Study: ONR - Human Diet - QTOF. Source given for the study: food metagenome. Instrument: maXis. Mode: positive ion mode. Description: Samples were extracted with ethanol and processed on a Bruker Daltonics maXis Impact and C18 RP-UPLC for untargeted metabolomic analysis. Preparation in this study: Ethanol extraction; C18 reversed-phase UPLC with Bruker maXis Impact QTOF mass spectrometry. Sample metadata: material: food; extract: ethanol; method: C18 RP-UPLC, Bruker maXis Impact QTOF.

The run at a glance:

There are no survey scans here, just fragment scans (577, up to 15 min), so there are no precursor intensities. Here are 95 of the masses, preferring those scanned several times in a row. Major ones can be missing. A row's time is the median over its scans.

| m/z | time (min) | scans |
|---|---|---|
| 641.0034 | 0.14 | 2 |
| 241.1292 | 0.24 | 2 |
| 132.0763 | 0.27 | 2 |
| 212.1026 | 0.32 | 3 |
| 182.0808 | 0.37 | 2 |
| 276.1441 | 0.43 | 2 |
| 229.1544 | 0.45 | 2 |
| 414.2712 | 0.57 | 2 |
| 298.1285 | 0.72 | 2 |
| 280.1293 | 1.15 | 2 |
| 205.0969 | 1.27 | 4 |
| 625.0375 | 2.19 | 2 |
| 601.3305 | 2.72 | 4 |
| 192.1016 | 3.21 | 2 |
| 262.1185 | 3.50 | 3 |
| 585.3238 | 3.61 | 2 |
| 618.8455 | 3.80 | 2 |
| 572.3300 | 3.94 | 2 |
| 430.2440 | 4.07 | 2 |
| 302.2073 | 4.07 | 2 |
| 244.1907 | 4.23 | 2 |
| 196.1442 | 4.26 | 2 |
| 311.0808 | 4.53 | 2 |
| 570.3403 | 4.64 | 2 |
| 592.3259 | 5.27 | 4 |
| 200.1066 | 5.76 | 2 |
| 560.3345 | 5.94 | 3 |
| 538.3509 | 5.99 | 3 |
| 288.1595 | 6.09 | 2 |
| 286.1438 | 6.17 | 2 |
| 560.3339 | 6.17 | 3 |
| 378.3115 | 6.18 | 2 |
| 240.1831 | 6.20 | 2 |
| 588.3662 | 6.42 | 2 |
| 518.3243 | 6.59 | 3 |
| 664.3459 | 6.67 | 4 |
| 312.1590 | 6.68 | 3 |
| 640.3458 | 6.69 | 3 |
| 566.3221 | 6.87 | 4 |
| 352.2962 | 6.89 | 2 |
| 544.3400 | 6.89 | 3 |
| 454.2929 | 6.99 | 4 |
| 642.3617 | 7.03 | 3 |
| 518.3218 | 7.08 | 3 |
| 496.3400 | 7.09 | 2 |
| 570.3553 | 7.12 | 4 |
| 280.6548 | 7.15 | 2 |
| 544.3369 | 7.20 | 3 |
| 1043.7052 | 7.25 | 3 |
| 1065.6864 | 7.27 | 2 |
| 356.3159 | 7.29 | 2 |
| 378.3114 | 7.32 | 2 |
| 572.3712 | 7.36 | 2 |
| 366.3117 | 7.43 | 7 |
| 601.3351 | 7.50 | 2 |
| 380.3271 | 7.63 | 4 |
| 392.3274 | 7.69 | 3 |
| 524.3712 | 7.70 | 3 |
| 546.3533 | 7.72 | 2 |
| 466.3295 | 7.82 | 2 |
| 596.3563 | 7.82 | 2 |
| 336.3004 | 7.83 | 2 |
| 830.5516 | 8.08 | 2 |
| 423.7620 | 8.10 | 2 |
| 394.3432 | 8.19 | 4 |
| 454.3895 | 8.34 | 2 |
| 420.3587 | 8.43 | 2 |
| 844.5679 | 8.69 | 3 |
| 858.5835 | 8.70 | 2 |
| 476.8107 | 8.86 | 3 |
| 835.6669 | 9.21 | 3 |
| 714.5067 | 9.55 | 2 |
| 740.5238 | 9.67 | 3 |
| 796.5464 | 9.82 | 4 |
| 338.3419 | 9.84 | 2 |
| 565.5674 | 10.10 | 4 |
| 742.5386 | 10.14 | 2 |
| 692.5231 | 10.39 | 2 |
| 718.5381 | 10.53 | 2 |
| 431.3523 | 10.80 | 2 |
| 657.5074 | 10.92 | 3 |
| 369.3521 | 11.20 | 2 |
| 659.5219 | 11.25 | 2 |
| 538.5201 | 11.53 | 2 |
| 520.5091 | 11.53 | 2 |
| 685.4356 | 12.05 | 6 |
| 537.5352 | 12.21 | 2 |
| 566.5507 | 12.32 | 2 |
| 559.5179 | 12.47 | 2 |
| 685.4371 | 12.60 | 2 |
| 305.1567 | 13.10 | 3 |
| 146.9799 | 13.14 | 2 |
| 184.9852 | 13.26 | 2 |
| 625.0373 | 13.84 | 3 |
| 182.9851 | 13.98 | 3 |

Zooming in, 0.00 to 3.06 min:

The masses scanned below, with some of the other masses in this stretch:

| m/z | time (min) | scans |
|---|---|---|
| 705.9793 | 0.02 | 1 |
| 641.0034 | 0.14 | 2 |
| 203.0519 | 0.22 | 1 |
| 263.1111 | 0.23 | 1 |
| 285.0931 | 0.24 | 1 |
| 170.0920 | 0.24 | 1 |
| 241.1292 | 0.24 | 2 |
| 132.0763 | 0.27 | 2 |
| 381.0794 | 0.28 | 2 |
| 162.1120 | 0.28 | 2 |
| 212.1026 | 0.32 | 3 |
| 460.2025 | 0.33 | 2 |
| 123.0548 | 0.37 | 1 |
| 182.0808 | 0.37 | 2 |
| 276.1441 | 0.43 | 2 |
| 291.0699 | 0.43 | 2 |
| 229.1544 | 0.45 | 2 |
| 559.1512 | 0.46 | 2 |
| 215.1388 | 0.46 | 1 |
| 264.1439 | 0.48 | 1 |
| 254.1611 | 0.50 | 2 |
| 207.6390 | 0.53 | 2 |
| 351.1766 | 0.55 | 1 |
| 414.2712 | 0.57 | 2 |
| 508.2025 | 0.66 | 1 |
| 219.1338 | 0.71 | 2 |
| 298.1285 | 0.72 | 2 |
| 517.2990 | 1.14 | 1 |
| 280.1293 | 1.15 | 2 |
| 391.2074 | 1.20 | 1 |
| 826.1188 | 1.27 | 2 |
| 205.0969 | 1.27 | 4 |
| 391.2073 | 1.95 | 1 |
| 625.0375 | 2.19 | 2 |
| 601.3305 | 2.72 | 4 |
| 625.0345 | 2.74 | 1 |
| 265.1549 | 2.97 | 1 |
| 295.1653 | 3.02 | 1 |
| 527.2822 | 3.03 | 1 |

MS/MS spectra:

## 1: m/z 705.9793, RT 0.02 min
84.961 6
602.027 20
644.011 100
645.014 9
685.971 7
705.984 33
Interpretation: Ion C19H22FKNO20S2+; neutral C19H22FNO20S2, RDBE 9; structure open.

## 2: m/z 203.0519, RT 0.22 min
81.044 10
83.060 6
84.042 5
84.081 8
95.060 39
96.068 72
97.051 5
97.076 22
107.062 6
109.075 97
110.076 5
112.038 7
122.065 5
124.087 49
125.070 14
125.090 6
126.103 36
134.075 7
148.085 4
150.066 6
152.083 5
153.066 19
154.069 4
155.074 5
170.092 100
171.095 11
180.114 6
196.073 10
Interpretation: Tentative composition C6H12NaO6+. This scan alone may not settle the call. Much of the strong signal is not assigned to this ion.

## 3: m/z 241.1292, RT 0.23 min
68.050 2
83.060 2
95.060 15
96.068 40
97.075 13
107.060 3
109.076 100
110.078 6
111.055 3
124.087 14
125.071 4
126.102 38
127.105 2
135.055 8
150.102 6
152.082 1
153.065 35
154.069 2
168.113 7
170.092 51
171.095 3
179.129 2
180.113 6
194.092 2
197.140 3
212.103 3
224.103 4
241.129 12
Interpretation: Fragment formulas: 170.092 C7H12N3O2+, 153.065 C7H9N2O2+, 126.102 C6H12N3+, 109.076 C6H9N2+. Putatively Anserine (C10H16N4O3, [M+H]+): Cn1cncc1CC(N=C(O)CCN)C(=O)O. Belongs to Organic acids and derivatives / Peptidomimetics.

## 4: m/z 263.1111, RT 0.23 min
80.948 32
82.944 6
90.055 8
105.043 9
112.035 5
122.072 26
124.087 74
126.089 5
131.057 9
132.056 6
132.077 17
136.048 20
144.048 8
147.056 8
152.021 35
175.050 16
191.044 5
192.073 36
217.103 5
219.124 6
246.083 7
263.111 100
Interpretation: Elutes with scan 3, and together they fit one molecule, C10H16N4O3, as [M+H]+ there and [M+Na]+ here. Assigned ions: 192.073 C7H11N3NaO2+, 136.048 C4H7N3NaO+, 124.087 C6H10N3+. Tentatively Anserine, Cn1cncc1CC(NC(=O)CCN)C(=O)O or a related isomer (C10H16N4O3, [M+Na]+). Confidence 0.58. Class: Peptidomimetics.
Candidates for C10H16N4O3 [M+Na]+, with the chance of each: 0.34 Anserine, Cn1cncc1CC(NC(=O)CCN)C(=O)O | 0.12 Balenine, Cn1cnc(CC(NC(=O)CCN)C(=O)O)c1 | 0.54 not listed

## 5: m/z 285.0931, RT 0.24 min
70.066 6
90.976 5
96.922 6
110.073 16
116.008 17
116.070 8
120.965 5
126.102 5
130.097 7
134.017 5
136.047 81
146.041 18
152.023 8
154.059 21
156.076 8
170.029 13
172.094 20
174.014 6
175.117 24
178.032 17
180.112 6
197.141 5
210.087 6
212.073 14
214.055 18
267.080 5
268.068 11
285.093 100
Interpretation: Appears at about the same time as scan 3, and together they fit one molecule, C10H16N4O3, as [M+H]+ there and [M+2Na-H]+ here. Going by this scan only: By mass alone: 156.076 C6H10N3O2+, 70.066 C4H8N+. No confident formula. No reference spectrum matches.

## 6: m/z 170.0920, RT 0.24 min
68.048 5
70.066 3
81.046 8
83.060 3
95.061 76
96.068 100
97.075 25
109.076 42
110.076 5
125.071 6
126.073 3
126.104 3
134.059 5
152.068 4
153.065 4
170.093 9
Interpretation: Peaks explained: 109.076 C6H9N2+, 97.075 C5H9N2+, 95.061 C5H7N2+. 3-methylhistidine, C7H11N3O2, [M+H]+, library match (level 2). SMILES Cn1cncc1CC(N)C(=O)O Regioisomers cannot be ruled out by MS2. Compound class: Organic acids and derivatives / Carboxylic acids and derivatives.

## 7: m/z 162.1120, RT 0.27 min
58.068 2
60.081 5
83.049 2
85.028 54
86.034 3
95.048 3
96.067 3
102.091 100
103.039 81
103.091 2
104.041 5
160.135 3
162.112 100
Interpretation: Composition C7H16NO3+; not identified further. Confidence 1.00.

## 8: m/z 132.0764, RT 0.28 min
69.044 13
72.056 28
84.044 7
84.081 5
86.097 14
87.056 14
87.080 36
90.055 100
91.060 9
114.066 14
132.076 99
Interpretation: Fragments: 114.066 C4H8N3O+, 90.055 C3H8NO2+, 87.056 C3H7N2O+. C4H9N3O2, seen as [M+H]+. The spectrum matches Creatine, CN(CC(=O)O)C(=N)N (MSI level 2). A positional isomer or stereoisomer could give the same spectrum. Class: Organic acids and derivatives / Carboxylic acids and derivatives.

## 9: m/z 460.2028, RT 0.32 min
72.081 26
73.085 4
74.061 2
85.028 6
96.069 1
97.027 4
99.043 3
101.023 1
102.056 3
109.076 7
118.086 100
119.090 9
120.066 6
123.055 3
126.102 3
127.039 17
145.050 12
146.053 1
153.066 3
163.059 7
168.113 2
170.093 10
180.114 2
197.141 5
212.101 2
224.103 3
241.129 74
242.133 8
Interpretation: By mass alone: 127.039 C6H7O3+, 118.086 C5H12NO2+, 109.076 C6H9N2+, 85.028 C4H5O2+, 72.081 C4H10N+. No confident formula. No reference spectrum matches.

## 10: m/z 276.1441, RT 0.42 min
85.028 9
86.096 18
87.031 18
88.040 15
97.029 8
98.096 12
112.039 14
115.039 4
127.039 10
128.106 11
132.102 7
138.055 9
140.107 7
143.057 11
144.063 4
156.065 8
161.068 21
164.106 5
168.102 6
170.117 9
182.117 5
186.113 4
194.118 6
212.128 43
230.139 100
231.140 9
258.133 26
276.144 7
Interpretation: Assigned ions: 230.139 C11H20NO4+, 212.128 C11H18NO3+. Composition C12H22NO6+; not identified further. Confidence 1.00. Class: Carboxylic acids and derivatives.

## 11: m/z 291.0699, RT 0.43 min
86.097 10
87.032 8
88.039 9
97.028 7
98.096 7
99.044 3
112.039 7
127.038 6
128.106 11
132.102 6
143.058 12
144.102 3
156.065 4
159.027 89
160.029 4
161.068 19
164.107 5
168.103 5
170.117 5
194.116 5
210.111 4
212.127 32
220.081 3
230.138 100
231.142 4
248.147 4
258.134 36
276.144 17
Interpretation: Losses from the precursor: C5H8O4 to 159.027. Assigned product ions: 161.068 C7H10N2NaO+, 159.027 C5H4N4NaO+. Composition C10H12N4NaO5+; not identified further. Much of the strong signal is not assigned to this ion.

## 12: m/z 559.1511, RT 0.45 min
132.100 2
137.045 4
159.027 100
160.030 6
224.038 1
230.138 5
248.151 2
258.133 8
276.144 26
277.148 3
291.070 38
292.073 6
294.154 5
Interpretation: Composition C20H24N8NaO10+; not identified further. Confidence 0.98. Class: Purine nucleosides.

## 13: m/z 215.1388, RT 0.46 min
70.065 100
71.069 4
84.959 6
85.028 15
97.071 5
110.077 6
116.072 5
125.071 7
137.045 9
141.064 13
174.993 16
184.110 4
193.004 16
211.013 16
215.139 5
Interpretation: C10H19N2O3+; most likely C10H18N2O3 as [M+H]+. No structure assigned. Confidence 0.94. Class: Carboxylic acids and derivatives.

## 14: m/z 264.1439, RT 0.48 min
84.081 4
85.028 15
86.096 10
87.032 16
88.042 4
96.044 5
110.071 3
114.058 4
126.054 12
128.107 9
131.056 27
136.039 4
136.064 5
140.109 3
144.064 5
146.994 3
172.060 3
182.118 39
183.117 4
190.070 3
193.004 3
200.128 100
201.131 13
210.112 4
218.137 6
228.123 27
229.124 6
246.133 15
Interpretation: C11H22NO6+; most likely C11H21NO6 as [M+H]+. No structure assigned. Confidence 0.97. Class: Carboxylic acids and derivatives.
Candidates for C11H21NO6 [M+H]+, with the chance of each: 0.19 CC(C)CC(NCC(=O)C(O)C(O)CO)C(=O)O | 0.16 CC(C)CC(NCC1(O)OCC(O)C1O)C(=O)O (in silico) | 0.65 not listed

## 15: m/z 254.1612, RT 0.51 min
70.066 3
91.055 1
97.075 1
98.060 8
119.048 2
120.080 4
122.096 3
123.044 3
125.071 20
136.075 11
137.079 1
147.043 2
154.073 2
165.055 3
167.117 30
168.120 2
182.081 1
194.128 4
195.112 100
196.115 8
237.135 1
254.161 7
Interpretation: Fragments: 195.112 C10H15N2O2+, 167.117 C9H15N2O+, 125.071 C6H9N2O+. Composition C11H20N5O2+; not identified further. Confidence 0.92. Class: Carboxylic acids and derivatives.

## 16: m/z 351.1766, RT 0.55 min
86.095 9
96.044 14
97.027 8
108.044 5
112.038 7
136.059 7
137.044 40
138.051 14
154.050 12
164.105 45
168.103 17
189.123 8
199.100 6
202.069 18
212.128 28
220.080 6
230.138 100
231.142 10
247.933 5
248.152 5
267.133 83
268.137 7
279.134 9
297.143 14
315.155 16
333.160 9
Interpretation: Assigned ions: 267.133 C13H19N2O4+, 230.138 C11H20NO4+, 212.128 C11H18NO3+, 137.044 C4H9O5+. C14H27N2O8+; most likely C14H26N2O8 as [M+H]+. No structure assigned. Confidence 0.96. Class: Carboxylic acids and derivatives.
Candidates for C14H26N2O8 [M+H]+, with the chance of each: 0.10 CC(C)CC(NCC(=O)C(O)C(O)C(O)CO)C(=O)NCC(=O)O (in silico) | 0.04 CCC(C)C(NCC(=O)C(O)C(O)C(O)CO)C(=O)NCC(=O)O (in silico) | 0.86 not listed

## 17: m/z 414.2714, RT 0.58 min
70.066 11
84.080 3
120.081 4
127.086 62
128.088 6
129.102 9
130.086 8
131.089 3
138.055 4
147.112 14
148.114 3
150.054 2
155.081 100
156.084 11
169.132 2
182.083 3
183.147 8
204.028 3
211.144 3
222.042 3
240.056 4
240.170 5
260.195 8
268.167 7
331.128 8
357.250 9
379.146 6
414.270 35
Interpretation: C19H36N5O5+; most likely C19H35N5O5 as [M+H]+. No structure assigned. Confidence 0.97. Class: Polypeptides.
Candidates for C19H35N5O5 [M+H]+, with the chance of each: 0.17 CC(C)CC(NC(=O)C1CCCN1C(=O)CN)C(=O)NC(CCCCN)C(=O)O (in silico) | 0.06 CCC(C)C(NC(=O)C1CCCN1C(=O)CN)C(=O)NC(CCCCN)C(=O)O (in silico) | 0.77 not listed

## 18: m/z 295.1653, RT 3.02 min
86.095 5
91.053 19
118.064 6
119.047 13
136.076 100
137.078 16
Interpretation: C15H23N2O4+; most likely C15H22N2O4 as [M+H]+. No structure assigned. This scan alone may not settle the call. Confidence 0.78.

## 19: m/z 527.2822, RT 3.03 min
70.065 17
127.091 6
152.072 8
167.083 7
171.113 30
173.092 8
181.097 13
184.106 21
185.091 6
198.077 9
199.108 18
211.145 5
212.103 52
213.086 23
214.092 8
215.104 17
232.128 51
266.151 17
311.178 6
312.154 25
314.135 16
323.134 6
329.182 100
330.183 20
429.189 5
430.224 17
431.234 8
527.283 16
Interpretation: C23H39N6O8+; most likely C23H38N6O8 as [M+H]+. No structure assigned. This scan alone may not settle the call. Confidence 0.75.
Candidates for C23H38N6O8 [M+H]+, with the chance of each: 0.14 CC(C)C(N)C(=O)N1CCCC1C(=O)NC(C(=O)N1CCCC1C(=O)NC(CC(N)=O)C(=O)O)C(C)O (in silico) | 0.86 not listed

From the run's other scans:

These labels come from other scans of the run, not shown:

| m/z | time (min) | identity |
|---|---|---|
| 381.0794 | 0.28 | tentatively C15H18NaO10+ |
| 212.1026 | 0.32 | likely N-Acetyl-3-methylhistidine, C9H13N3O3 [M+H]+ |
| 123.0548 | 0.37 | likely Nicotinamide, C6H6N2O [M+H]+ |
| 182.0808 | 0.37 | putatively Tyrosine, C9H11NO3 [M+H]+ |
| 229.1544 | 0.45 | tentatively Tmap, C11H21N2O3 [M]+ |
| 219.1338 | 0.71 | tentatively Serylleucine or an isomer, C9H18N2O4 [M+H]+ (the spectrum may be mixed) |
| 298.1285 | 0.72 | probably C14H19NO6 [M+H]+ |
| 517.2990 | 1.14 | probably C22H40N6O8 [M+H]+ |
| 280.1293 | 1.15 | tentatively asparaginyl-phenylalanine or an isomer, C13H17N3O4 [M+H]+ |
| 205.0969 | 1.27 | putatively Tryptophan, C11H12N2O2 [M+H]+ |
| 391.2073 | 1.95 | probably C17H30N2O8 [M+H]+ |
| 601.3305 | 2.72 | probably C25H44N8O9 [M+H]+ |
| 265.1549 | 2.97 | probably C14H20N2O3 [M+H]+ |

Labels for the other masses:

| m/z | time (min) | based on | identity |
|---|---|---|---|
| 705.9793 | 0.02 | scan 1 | C19H22FKNO20S2+ |
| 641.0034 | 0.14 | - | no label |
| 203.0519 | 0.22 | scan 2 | tentatively C6H12NaO6+ (the spectrum may be mixed) |
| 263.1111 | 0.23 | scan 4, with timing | probably [M+Na]+ of the molecule that gives 241.1292 (putatively Anserine) |
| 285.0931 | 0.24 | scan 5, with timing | probably [M+2Na-H]+ of the molecule that gives 241.1292 (putatively Anserine) |
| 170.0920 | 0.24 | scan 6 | putatively 3-methylhistidine, C7H11N3O2 [M+H]+ |
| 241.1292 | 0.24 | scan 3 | putatively Anserine, C10H16N4O3 [M+H]+ |
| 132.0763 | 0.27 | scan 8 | putatively Creatine, C4H9N3O2 [M+H]+ |
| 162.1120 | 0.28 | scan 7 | C7H16NO3+ |
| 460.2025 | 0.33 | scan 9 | no label |
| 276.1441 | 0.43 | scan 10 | C12H22NO6+ |
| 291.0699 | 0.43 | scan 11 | probably C10H12N4NaO5+ (the spectrum may be mixed) |
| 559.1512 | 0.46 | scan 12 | C20H24N8NaO10+ |
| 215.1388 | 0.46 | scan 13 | probably C10H18N2O3 [M+H]+ |
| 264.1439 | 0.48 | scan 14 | probably C11H21NO6 [M+H]+ |
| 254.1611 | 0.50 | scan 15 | C11H20N5O2+ |
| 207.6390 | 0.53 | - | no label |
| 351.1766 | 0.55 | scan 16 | probably C14H26N2O8 [M+H]+ |
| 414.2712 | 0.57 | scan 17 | probably C19H35N5O5 [M+H]+ |
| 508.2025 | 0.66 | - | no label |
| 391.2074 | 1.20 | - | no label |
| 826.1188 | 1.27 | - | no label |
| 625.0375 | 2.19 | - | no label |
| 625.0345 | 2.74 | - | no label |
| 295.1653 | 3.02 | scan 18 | probably C15H22N2O4 [M+H]+ |
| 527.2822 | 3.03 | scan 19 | probably C23H38N6O8 [M+H]+ |

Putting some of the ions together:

- At 0.24 min, 3 masses probably come from one molecule, putatively Anserine (C10H16N4O3): 241.1292 [M+H]+, 263.1111 [M+Na]+ and 285.0931 [M+2Na-H]+.